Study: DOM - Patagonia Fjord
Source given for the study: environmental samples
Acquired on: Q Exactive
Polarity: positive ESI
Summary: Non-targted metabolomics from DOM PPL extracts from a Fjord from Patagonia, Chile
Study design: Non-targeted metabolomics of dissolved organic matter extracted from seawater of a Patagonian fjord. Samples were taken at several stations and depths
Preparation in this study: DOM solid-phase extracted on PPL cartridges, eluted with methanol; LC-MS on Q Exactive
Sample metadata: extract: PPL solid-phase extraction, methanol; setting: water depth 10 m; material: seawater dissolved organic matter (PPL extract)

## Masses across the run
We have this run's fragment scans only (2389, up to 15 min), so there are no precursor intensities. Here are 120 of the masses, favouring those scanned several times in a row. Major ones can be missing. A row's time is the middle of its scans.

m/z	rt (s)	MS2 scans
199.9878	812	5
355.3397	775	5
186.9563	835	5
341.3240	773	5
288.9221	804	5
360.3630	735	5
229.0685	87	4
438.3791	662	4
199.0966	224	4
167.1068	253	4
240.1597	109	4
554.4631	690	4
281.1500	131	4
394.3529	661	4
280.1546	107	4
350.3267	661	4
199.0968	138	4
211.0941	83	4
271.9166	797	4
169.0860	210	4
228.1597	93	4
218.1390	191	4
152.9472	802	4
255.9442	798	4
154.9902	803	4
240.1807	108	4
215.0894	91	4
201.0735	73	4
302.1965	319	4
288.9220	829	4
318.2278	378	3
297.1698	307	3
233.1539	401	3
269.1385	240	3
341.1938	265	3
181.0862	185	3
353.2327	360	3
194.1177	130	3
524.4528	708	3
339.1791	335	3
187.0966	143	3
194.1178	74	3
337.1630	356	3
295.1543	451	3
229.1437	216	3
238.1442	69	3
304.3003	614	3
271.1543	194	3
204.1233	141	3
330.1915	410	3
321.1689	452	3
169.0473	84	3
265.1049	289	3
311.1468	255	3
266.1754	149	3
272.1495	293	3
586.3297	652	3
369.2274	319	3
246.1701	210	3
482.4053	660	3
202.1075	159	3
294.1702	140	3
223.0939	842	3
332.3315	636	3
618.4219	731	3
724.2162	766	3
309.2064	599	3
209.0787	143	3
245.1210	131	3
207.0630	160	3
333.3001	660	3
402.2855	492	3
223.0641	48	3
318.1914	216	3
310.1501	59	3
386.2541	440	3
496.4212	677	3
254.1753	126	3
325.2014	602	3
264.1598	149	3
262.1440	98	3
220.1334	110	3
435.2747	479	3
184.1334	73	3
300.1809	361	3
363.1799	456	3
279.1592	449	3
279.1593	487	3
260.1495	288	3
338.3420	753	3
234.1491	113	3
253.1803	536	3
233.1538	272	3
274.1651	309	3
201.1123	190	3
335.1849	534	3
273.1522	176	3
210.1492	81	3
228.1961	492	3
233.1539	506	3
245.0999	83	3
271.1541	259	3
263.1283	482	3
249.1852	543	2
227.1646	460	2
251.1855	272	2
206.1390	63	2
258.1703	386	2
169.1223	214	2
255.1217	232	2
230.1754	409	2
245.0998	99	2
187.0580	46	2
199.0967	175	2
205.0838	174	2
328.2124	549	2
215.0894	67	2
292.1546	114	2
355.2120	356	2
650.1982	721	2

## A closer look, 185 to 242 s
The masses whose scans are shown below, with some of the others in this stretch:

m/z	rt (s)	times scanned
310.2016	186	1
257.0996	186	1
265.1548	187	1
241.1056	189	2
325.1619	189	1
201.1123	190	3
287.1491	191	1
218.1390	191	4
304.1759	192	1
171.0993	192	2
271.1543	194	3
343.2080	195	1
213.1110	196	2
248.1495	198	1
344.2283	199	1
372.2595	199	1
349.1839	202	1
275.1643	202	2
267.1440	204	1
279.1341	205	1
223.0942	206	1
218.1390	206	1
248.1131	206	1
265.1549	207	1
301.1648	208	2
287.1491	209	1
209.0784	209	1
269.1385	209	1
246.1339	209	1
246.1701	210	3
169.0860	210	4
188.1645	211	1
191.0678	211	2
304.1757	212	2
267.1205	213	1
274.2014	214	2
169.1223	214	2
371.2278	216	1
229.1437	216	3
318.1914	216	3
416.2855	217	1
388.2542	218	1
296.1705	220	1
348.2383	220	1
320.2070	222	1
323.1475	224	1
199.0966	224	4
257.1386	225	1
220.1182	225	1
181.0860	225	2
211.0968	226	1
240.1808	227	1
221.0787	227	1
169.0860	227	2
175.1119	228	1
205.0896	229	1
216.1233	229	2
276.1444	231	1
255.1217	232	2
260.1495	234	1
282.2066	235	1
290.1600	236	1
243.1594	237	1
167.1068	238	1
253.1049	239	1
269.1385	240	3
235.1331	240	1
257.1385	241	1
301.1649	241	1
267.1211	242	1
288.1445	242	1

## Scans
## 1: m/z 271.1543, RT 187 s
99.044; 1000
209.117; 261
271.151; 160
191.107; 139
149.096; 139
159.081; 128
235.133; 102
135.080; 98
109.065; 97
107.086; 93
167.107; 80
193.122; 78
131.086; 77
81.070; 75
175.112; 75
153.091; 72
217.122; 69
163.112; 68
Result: The ion is C14H23O5+. Estimated probability 1.00.
Peak assignments:
81.070: C6H9+
99.044: C5H7O2+
107.086: C8H11+
109.065: C7H9O+
131.086: C10H11+
153.091: C9H13O2+
159.081: C11H11O+
163.112: C11H15O+
167.107: C10H15O2+
175.112: C12H15O+
191.107: C12H15O2+
193.122: C12H17O2+
209.117: C12H17O3+
217.122: C14H17O2+
235.133: C14H19O3+

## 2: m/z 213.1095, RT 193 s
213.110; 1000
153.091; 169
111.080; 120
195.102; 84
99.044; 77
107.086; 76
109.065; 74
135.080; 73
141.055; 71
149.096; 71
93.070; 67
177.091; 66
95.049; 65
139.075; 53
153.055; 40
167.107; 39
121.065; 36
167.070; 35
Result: Fragments with one fitting formula: 167.070 C9H11O3+, 153.055 C8H9O3+, 141.055 C7H9O3+, 139.075 C8H11O2+. Formula: undetermined. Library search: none.

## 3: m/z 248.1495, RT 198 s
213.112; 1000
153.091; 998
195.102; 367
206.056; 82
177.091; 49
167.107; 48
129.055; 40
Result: Likely formula C11H18O5 ([M+NH4]+, ion C11H22NO5+). Estimated probability 0.99.
Peak assignments:
129.055: C6H9O3+
153.091: C9H13O2+
167.107: C10H15O2+
177.091: C11H13O2+
195.102: C11H15O3+
213.112: C11H17O4+

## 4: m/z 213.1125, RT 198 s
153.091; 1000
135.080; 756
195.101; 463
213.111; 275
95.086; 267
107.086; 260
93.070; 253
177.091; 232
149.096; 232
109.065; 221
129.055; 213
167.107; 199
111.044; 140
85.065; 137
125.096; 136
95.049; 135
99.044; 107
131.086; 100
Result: The ion is C11H17O4+. This ion alone may not settle the call. Estimated probability 0.98.
Peak assignments:
85.065: C5H9O+
93.070: C7H9+
95.049: C6H7O+
95.086: C7H11+
99.044: C5H7O2+
107.086: C8H11+
109.065: C7H9O+
111.044: C6H7O2+
129.055: C6H9O3+
131.086: C10H11+
153.091: C9H13O2+
167.107: C10H15O2+
177.091: C11H13O2+
195.101: C11H15O3+
213.111: C11H17O4+ precursor

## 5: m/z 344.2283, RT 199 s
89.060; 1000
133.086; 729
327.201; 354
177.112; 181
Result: C14H30O8, seen as [M+NH4]+; assigned to heptaethylene glycol, OCCOCCOCCOCCOCCOCCOCCO. Estimated probability 0.96. Likely class: Organooxygen compounds.
Structure candidates for C14H30O8 [M+NH4]+, most likely first:
heptaethylene glycol, OCCOCCOCCOCCOCCOCCOCCO (0.96)
something else (0.04)
Peak assignments:
89.060: C4H9O2+
177.112: C8H17O4+
327.201: C14H31O8+

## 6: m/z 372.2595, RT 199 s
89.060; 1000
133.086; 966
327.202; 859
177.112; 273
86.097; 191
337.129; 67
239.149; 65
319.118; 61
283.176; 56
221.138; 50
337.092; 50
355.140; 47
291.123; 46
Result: Likely formula C16H34O8 ([M+NH4]+, ion C16H38NO8+). Estimated probability 0.95. Likely class: Organooxygen compounds.
Structure candidates for C16H34O8 [M+NH4]+, most likely first:
CCOCCOCCOCCOCCOCCOCCOCCO (0.20)
something else (0.80)
Peak assignments:
89.060: C4H9O2+
177.112: C8H17O4+
239.149: C10H23O6+
283.176: C12H27O7+
327.202: C14H31O8+

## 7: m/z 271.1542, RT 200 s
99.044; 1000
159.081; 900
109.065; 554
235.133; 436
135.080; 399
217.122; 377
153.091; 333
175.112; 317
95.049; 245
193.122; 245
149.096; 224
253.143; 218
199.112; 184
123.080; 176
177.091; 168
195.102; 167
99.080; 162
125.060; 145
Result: The ion is C14H23O5+. Estimated probability 1.00.
Peak assignments:
95.049: C6H7O+
99.044: C5H7O2+
99.080: C6H11O+
109.065: C7H9O+
125.060: C7H9O2+
153.091: C9H13O2+
159.081: C11H11O+
175.112: C12H15O+
177.091: C11H13O2+
193.122: C12H17O2+
195.102: C11H15O3+
199.112: C14H15O+
217.122: C14H17O2+
235.133: C14H19O3+
253.143: C14H21O4+

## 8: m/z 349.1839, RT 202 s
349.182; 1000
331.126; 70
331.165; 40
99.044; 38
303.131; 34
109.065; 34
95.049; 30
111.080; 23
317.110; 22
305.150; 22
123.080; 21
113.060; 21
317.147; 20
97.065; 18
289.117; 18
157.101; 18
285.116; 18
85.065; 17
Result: Appears at about the same time as scan 5, and together they fit one molecule, C14H30O8, as [M+NH4]+ there and [M+Na]+ here. That would make the ion C14H30NaO8+.
Peak assignments:
85.065: C5H9O+
95.049: C6H7O+
97.065: C6H9O+
99.044: C5H7O2+
109.065: C7H9O+
111.080: C7H11O+
113.060: C6H9O2+
157.101: C12H13+
349.182: C14H30NaO8+ precursor

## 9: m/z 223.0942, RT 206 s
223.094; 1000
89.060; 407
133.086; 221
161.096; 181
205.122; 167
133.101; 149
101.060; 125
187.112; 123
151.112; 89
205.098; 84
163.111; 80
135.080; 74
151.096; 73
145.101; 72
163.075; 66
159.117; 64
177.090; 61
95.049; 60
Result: Likely formula C10H16O4 ([M+Na]+, ion C10H16NaO4+). This ion alone may not settle the call. Estimated probability 0.92.
Peak assignments:
89.060: C4H9O2+
95.049: C6H7O+
101.060: C5H9O2+
151.096: C6H15O4+
163.075: C10H11O2+
223.094: C10H16NaO4+ precursor

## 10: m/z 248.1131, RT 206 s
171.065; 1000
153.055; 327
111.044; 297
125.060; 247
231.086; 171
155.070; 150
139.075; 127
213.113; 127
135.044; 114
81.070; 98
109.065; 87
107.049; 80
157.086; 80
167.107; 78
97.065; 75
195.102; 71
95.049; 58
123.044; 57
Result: Likely formula C10H14O6 ([M+NH4]+, ion C10H18NO6+). Estimated probability 0.97.
Peak assignments:
81.070: C6H9+
95.049: C6H7O+
97.065: C6H9O+
107.049: C7H7O+
109.065: C7H9O+
111.044: C6H7O2+
123.044: C7H7O2+
125.060: C7H9O2+
135.044: C8H7O2+
139.075: C8H11O2+
153.055: C8H9O3+
155.070: C8H11O3+
157.086: C8H13O3+
171.065: C8H11O4+
231.086: C10H15O6+

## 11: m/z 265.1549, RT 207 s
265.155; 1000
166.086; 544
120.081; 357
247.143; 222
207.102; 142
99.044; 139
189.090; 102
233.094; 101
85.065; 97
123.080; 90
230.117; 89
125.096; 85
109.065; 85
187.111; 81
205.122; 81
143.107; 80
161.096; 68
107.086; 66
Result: The ion is C14H21N2O3+. Estimated probability 1.00.
Peak assignments:
85.065: C5H9O+
99.044: C5H7O2+
107.086: C8H11+
109.065: C7H9O+
120.081: C8H10N+
143.107: C8H15O2+
161.096: C11H13O+
166.086: C9H12NO2+
187.111: C13H15O+
189.090: C12H13O2+
205.122: C13H17O2+
207.102: C12H15O3+
230.117: C14H16NO2+
247.143: C14H19N2O2+
265.155: C14H21N2O3+ precursor

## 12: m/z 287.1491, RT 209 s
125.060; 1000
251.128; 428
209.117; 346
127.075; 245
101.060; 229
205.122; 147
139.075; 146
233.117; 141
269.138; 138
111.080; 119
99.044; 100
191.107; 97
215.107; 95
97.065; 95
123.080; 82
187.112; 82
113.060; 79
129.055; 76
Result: Likely formula C14H22O6 ([M+H]+, ion C14H23O6+). Estimated probability 0.90.
Peak assignments:
97.065: C6H9O+
99.044: C5H7O2+
101.060: C5H9O2+
111.080: C7H11O+
113.060: C6H9O2+
125.060: C7H9O2+
127.075: C7H11O2+
129.055: C6H9O3+
139.075: C8H11O2+
187.112: C13H15O+
191.107: C12H15O2+
205.122: C13H17O2+
209.117: C12H17O3+
215.107: C14H15O2+
233.117: C14H17O3+
251.128: C14H19O4+
269.138: C14H21O5+

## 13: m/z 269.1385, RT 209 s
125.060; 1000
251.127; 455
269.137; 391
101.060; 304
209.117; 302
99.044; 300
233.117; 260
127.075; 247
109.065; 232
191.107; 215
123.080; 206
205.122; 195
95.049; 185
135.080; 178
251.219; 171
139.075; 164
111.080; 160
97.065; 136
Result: Elutes with scan 12, and the two masses fit one molecule, C14H22O6, as [M+H]+ there and [M+H-H2O]+ here. So this ion is probably C14H21O5+.
Peak assignments:
95.049: C6H7O+
97.065: C6H9O+
99.044: C5H7O2+
101.060: C5H9O2+
109.065: C7H9O+
111.080: C7H11O+
125.060: C7H9O2+
127.075: C7H11O2+
139.075: C8H11O2+
191.107: C12H15O2+
205.122: C13H17O2+
209.117: C12H17O3+
233.117: C14H17O3+
251.127: C14H19O4+
269.137: C14H21O5+ precursor

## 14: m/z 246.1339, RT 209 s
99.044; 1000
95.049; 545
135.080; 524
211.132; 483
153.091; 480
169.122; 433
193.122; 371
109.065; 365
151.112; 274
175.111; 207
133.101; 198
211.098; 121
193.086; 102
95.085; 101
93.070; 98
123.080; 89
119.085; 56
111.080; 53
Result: Likely formula C11H16O5 ([M+NH4]+, ion C11H20NO5+). Estimated probability 0.97.
Peak assignments:
93.070: C7H9+
95.049: C6H7O+
95.085: C7H11+
99.044: C5H7O2+
109.065: C7H9O+
111.080: C7H11O+
119.085: C9H11+
151.112: C10H15O+
153.091: C9H13O2+
169.122: C10H17O2+
193.086: C11H13O3+

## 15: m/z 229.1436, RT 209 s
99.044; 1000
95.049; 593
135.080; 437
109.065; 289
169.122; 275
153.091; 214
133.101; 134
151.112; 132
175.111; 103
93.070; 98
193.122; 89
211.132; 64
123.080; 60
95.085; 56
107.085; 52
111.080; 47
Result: Likely formula C12H20O4 ([M+H]+, ion C12H21O4+). Estimated probability 0.96.
Peak assignments:
93.070: C7H9+
95.049: C6H7O+
95.085: C7H11+
99.044: C5H7O2+
107.085: C8H11+
109.065: C7H9O+
111.080: C7H11O+
151.112: C10H15O+
153.091: C9H13O2+
169.122: C10H17O2+
175.111: C12H15O+
193.122: C12H17O2+
211.132: C12H19O3+

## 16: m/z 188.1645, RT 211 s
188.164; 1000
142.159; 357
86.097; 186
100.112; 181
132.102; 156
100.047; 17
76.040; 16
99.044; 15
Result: Likely formula C10H21NO2 ([M+H]+, ion C10H22NO2+). Estimated probability 0.99. Likely class: Carboxylic acids and derivatives.
Structure candidates for C10H21NO2 [M+H]+, most likely first:
2-(dibutylamino)acetic acid, CCCCN(CCCC)CC(=O)O (0.36)
something else (0.64)
Peak assignments:
76.040: C2H6NO2+
86.097: C5H12N+
99.044: C5H7O2+
100.112: C6H14N+
132.102: C6H14NO2+
142.159: C9H20N+
188.164: C10H22NO2+ precursor

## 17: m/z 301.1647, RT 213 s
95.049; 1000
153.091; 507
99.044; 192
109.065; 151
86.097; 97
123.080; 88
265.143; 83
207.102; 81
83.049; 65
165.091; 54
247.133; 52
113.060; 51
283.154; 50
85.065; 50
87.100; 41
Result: Likely formula C15H24O6 ([M+H]+, ion C15H25O6+). Estimated probability 0.85.
Peak assignments:
83.049: C5H7O+
85.065: C5H9O+
95.049: C6H7O+
99.044: C5H7O2+
109.065: C7H9O+
113.060: C6H9O2+
153.091: C9H13O2+
165.091: C10H13O2+
207.102: C12H15O3+
247.133: C15H19O3+
265.143: C15H21O4+
283.154: C15H23O5+

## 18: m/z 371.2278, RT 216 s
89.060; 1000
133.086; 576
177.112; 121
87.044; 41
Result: The ion is C16H35O9+. Estimated probability 0.99. Likely class: Organooxygen compounds.
Peak assignments:
87.044: C4H7O2+
89.060: C4H9O2+
177.112: C8H17O4+

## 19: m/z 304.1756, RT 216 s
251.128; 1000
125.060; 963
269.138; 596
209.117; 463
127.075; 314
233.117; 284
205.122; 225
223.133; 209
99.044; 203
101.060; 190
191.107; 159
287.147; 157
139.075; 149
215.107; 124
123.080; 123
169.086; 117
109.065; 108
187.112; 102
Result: Comes out with scan 12, and the two masses fit one molecule, C14H22O6, as [M+H]+ there and [M+NH4]+ here. The ion is then C14H26NO6+.
Peak assignments:
99.044: C5H7O2+
101.060: C5H9O2+
109.065: C7H9O+
125.060: C7H9O2+
127.075: C7H11O2+
139.075: C8H11O2+
169.086: C9H13O3+
187.112: C13H15O+
191.107: C12H15O2+
205.122: C13H17O2+
209.117: C12H17O3+
215.107: C14H15O2+
223.133: C13H19O3+
233.117: C14H17O3+
251.128: C14H19O4+
269.138: C14H21O5+

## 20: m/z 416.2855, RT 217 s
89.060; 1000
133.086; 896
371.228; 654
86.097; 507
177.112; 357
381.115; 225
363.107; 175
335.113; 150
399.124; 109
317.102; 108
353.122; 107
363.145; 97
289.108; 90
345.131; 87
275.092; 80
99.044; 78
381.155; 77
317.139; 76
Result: The ion is C18H42NO9+. Estimated probability 0.97.
Peak assignments:
89.060: C4H9O2+
99.044: C5H7O2+
177.112: C8H17O4+
371.228: C16H35O9+

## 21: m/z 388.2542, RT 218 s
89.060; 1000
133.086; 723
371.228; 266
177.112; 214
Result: C16H34O9, seen as [M+NH4]+; assigned to Octaethylene glycol, OCCOCCOCCOCCOCCOCCOCCOCCO. Estimated probability 0.91.
Structure candidates for C16H34O9 [M+NH4]+, most likely first:
Octaethylene glycol, OCCOCCOCCOCCOCCOCCOCCOCCO (0.91)
something else (0.09)
Peak assignments:
89.060: C4H9O2+
177.112: C8H17O4+
371.228: C16H35O9+

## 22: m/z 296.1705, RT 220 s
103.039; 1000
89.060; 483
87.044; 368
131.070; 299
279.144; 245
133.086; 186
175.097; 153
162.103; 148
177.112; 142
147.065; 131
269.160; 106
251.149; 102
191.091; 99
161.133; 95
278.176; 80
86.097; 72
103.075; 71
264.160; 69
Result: The ion is C12H26NO7+. Estimated probability 0.91.
Peak assignments:
87.044: C4H7O2+
89.060: C4H9O2+
103.039: C4H7O3+
103.075: C5H11O2+
131.070: C6H11O3+
147.065: C6H11O4+
175.097: C8H15O4+
177.112: C8H17O4+
191.091: C8H15O5+
251.149: C11H23O6+
269.160: C11H25O7+
279.144: C12H23O7+

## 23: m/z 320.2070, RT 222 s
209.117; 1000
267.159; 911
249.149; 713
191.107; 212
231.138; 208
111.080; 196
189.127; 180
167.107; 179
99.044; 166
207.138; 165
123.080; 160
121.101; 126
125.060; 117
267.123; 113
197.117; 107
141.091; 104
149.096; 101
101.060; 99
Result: Likely formula C15H26O6 ([M+NH4]+, ion C15H30NO6+). Estimated probability 0.92.
Peak assignments:
99.044: C5H7O2+
101.060: C5H9O2+
111.080: C7H11O+
125.060: C7H9O2+
141.091: C8H13O2+
167.107: C10H15O2+
189.127: C13H17O+
191.107: C12H15O2+
207.138: C13H19O2+
209.117: C12H17O3+
231.138: C15H19O2+
249.149: C15H21O3+
267.159: C15H23O4+

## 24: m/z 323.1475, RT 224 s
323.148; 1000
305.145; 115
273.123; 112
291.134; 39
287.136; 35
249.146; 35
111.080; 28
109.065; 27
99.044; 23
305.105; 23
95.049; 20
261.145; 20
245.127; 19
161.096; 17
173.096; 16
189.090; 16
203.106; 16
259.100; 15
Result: Ion formula probably C15H24NaO6+. This ion alone may not settle the call.

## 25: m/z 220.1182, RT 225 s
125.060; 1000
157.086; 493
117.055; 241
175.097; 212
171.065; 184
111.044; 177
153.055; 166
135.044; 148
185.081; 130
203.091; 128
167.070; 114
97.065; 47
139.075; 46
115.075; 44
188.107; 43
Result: The ion is C9H18NO5+. Estimated probability 1.00.
Peak assignments:
97.065: C6H9O+
111.044: C6H7O2+
115.075: C6H11O2+
117.055: C5H9O3+
125.060: C7H9O2+
135.044: C8H7O2+
139.075: C8H11O2+
153.055: C8H9O3+
157.086: C8H13O3+
167.070: C9H11O3+
171.065: C8H11O4+
175.097: C8H15O4+
185.081: C9H13O4+
203.091: C9H15O5+

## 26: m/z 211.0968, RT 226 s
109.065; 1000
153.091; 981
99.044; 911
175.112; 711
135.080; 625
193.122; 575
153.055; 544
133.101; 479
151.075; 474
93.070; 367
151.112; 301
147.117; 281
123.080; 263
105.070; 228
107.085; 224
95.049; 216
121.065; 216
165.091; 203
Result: The ion is C11H15O4+. Estimated probability 1.00.
Peak assignments:
93.070: C7H9+
95.049: C6H7O+
99.044: C5H7O2+
105.070: C8H9+
107.085: C8H11+
109.065: C7H9O+
121.065: C8H9O+
151.075: C9H11O2+
153.055: C8H9O3+
153.091: C9H13O2+
165.091: C10H13O2+

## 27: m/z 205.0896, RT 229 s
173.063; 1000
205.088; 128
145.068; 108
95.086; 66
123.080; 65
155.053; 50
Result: The ion is C9H17O3S+. Estimated probability 0.99.
Peak assignments:
95.086: C7H11+
145.068: C7H13OS+
155.053: C8H11OS+
173.063: C8H13O2S+
205.088: C9H17O3S+ precursor

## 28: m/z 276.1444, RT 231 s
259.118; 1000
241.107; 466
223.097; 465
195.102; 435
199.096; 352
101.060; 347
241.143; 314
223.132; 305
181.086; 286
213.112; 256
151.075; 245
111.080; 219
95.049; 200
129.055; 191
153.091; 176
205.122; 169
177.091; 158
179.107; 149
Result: The ion is C12H22NO6+. Estimated probability 1.00.
Peak assignments:
95.049: C6H7O+
101.060: C5H9O2+
111.080: C7H11O+
129.055: C6H9O3+
151.075: C9H11O2+
153.091: C9H13O2+
177.091: C11H13O2+
179.107: C11H15O2+
181.086: C10H13O3+
195.102: C11H15O3+
199.096: C10H15O4+
213.112: C11H17O4+
223.097: C12H15O4+
241.107: C12H17O5+
259.118: C12H19O6+

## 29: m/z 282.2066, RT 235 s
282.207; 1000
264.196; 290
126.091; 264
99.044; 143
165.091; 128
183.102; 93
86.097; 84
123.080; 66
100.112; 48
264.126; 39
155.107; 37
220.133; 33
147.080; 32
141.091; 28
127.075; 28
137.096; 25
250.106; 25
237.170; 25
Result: The ion is C16H28NO3+. Estimated probability 0.99.
Peak assignments:
86.097: C5H12N+
99.044: C5H7O2+
100.112: C6H14N+
126.091: C7H12NO+
127.075: C7H11O2+
137.096: C9H13O+
141.091: C8H13O2+
147.080: C10H11O+
155.107: C9H15O2+
165.091: C10H13O2+
183.102: C10H15O3+
220.133: C13H18NO2+
264.196: C16H26NO2+
282.207: C16H28NO3+ precursor

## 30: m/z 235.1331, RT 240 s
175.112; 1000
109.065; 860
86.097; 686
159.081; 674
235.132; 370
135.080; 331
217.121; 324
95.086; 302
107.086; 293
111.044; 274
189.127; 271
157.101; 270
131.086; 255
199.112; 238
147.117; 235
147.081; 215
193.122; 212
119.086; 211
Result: Neutral losses: 2 H2O to 199.112, C2H2O to 193.122, CH2O2 to 189.127, C2H4O2 to 175.112. Fragments with one fitting formula: 157.101 C12H13+, 147.117 C11H15+, 131.086 C10H11+, 119.086 C9H11+, 111.044 C6H7O2+, 109.065 C7H9O+, 107.086 C8H11+, 95.086 C7H11+, 86.097 C5H12N+. Commonly read as 86.097 (leucine or isoleucine immonium), though other structures fit. Formula: undetermined. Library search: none.

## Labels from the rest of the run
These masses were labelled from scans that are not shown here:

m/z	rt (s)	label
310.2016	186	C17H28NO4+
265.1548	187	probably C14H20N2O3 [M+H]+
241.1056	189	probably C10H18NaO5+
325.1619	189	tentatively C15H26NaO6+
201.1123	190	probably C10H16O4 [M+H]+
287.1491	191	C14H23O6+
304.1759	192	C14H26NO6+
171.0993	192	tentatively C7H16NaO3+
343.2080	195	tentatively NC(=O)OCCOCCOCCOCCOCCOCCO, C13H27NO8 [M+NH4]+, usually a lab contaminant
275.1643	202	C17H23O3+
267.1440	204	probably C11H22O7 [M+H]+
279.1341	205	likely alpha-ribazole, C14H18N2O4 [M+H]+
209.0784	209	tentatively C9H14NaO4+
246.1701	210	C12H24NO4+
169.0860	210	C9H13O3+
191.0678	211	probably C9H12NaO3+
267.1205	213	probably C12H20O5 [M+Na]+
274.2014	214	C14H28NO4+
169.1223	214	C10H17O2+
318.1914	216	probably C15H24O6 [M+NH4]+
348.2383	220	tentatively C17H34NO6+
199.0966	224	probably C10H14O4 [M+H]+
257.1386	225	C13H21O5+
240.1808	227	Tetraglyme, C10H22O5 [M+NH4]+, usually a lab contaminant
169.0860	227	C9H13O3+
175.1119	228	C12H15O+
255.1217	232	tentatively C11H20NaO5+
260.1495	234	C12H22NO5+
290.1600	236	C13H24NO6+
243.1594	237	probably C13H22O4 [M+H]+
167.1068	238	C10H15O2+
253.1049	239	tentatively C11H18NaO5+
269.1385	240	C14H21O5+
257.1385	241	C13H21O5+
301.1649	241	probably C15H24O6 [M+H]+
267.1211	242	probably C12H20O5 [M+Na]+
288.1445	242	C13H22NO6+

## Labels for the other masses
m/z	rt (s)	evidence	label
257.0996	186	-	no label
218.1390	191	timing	probably [M+NH4]+ of the molecule that gives 201.1123 (C10H16O4)
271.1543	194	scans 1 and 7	C14H23O5+
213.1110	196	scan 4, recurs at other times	probably C11H17O4+ (perhaps background, or a peak's tail)
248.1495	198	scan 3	probably C11H18O5 [M+NH4]+
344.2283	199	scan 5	heptaethylene glycol, C14H30O8 [M+NH4]+, usually a lab contaminant
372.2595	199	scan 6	probably C16H34O8 [M+NH4]+
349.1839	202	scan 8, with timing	probably [M+Na]+ of the molecule that gives 344.2283 (heptaethylene glycol), usually a lab contaminant
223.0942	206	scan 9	probably C10H16O4 [M+Na]+
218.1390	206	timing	probably [M+NH4]+ of the molecule that gives 223.0942 (C10H16O4)
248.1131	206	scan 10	probably C10H14O6 [M+NH4]+
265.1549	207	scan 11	C14H21N2O3+
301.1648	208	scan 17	probably C15H24O6 [M+H]+
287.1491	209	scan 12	probably C14H22O6 [M+H]+
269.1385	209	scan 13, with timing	probably [M+H-H2O]+ of the molecule that gives 287.1491 (C14H22O6)
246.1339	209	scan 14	probably C11H16O5 [M+NH4]+
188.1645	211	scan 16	probably C10H21NO2 [M+H]+
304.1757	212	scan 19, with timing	probably [M+NH4]+ of the molecule that gives 287.1491 (C14H22O6)
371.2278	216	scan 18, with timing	probably [M+H]+ of the molecule that gives 388.2542 (Octaethylene glycol), usually a lab contaminant
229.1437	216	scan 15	probably C12H20O4 [M+H]+
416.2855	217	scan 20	C18H42NO9+
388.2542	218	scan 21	Octaethylene glycol, C16H34O9 [M+NH4]+, usually a lab contaminant
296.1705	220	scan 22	C12H26NO7+
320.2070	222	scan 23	probably C15H26O6 [M+NH4]+
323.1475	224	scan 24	tentatively C15H24NaO6+
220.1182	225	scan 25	C9H18NO5+
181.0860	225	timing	probably [M+H-H2O]+ of the molecule that gives 199.0966 (C10H14O4)
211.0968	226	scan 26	C11H15O4+
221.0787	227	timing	probably [M+Na]+ of the molecule that gives 199.0966 (C10H14O4)
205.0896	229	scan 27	C9H17O3S+
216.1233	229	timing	probably [M+NH4]+ of the molecule that gives 199.0966 (C10H14O4)
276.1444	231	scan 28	C12H22NO6+
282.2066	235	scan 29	C16H28NO3+
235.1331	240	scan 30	no label

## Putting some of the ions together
- At 190 s, 2 masses probably come from one molecule, C10H16O4: 201.1123 [M+H]+ and 218.1390 [M+NH4]+.
- At 199 s, 2 masses probably come from one molecule, heptaethylene glycol (C14H30O8), usually a lab contaminant: 344.2283 [M+NH4]+ and 349.1839 [M+Na]+.
- At 206 s, 2 masses probably come from one molecule, C10H16O4: 223.0942 [M+Na]+ and 218.1390 [M+NH4]+.
- At 209 s, 3 masses probably come from one molecule, C14H22O6: 287.1491 [M+H]+, 304.1757 [M+NH4]+ and 269.1385 [M+H-H2O]+.
- At 218 s, 2 masses probably come from one molecule, Octaethylene glycol (C16H34O9), usually a lab contaminant: 388.2542 [M+NH4]+ and 371.2278 [M+H]+.
- At 224 s, 4 masses probably come from one molecule, C10H14O4: 199.0966 [M+H]+, 221.0787 [M+Na]+, 216.1233 [M+NH4]+ and 181.0860 [M+H-H2O]+.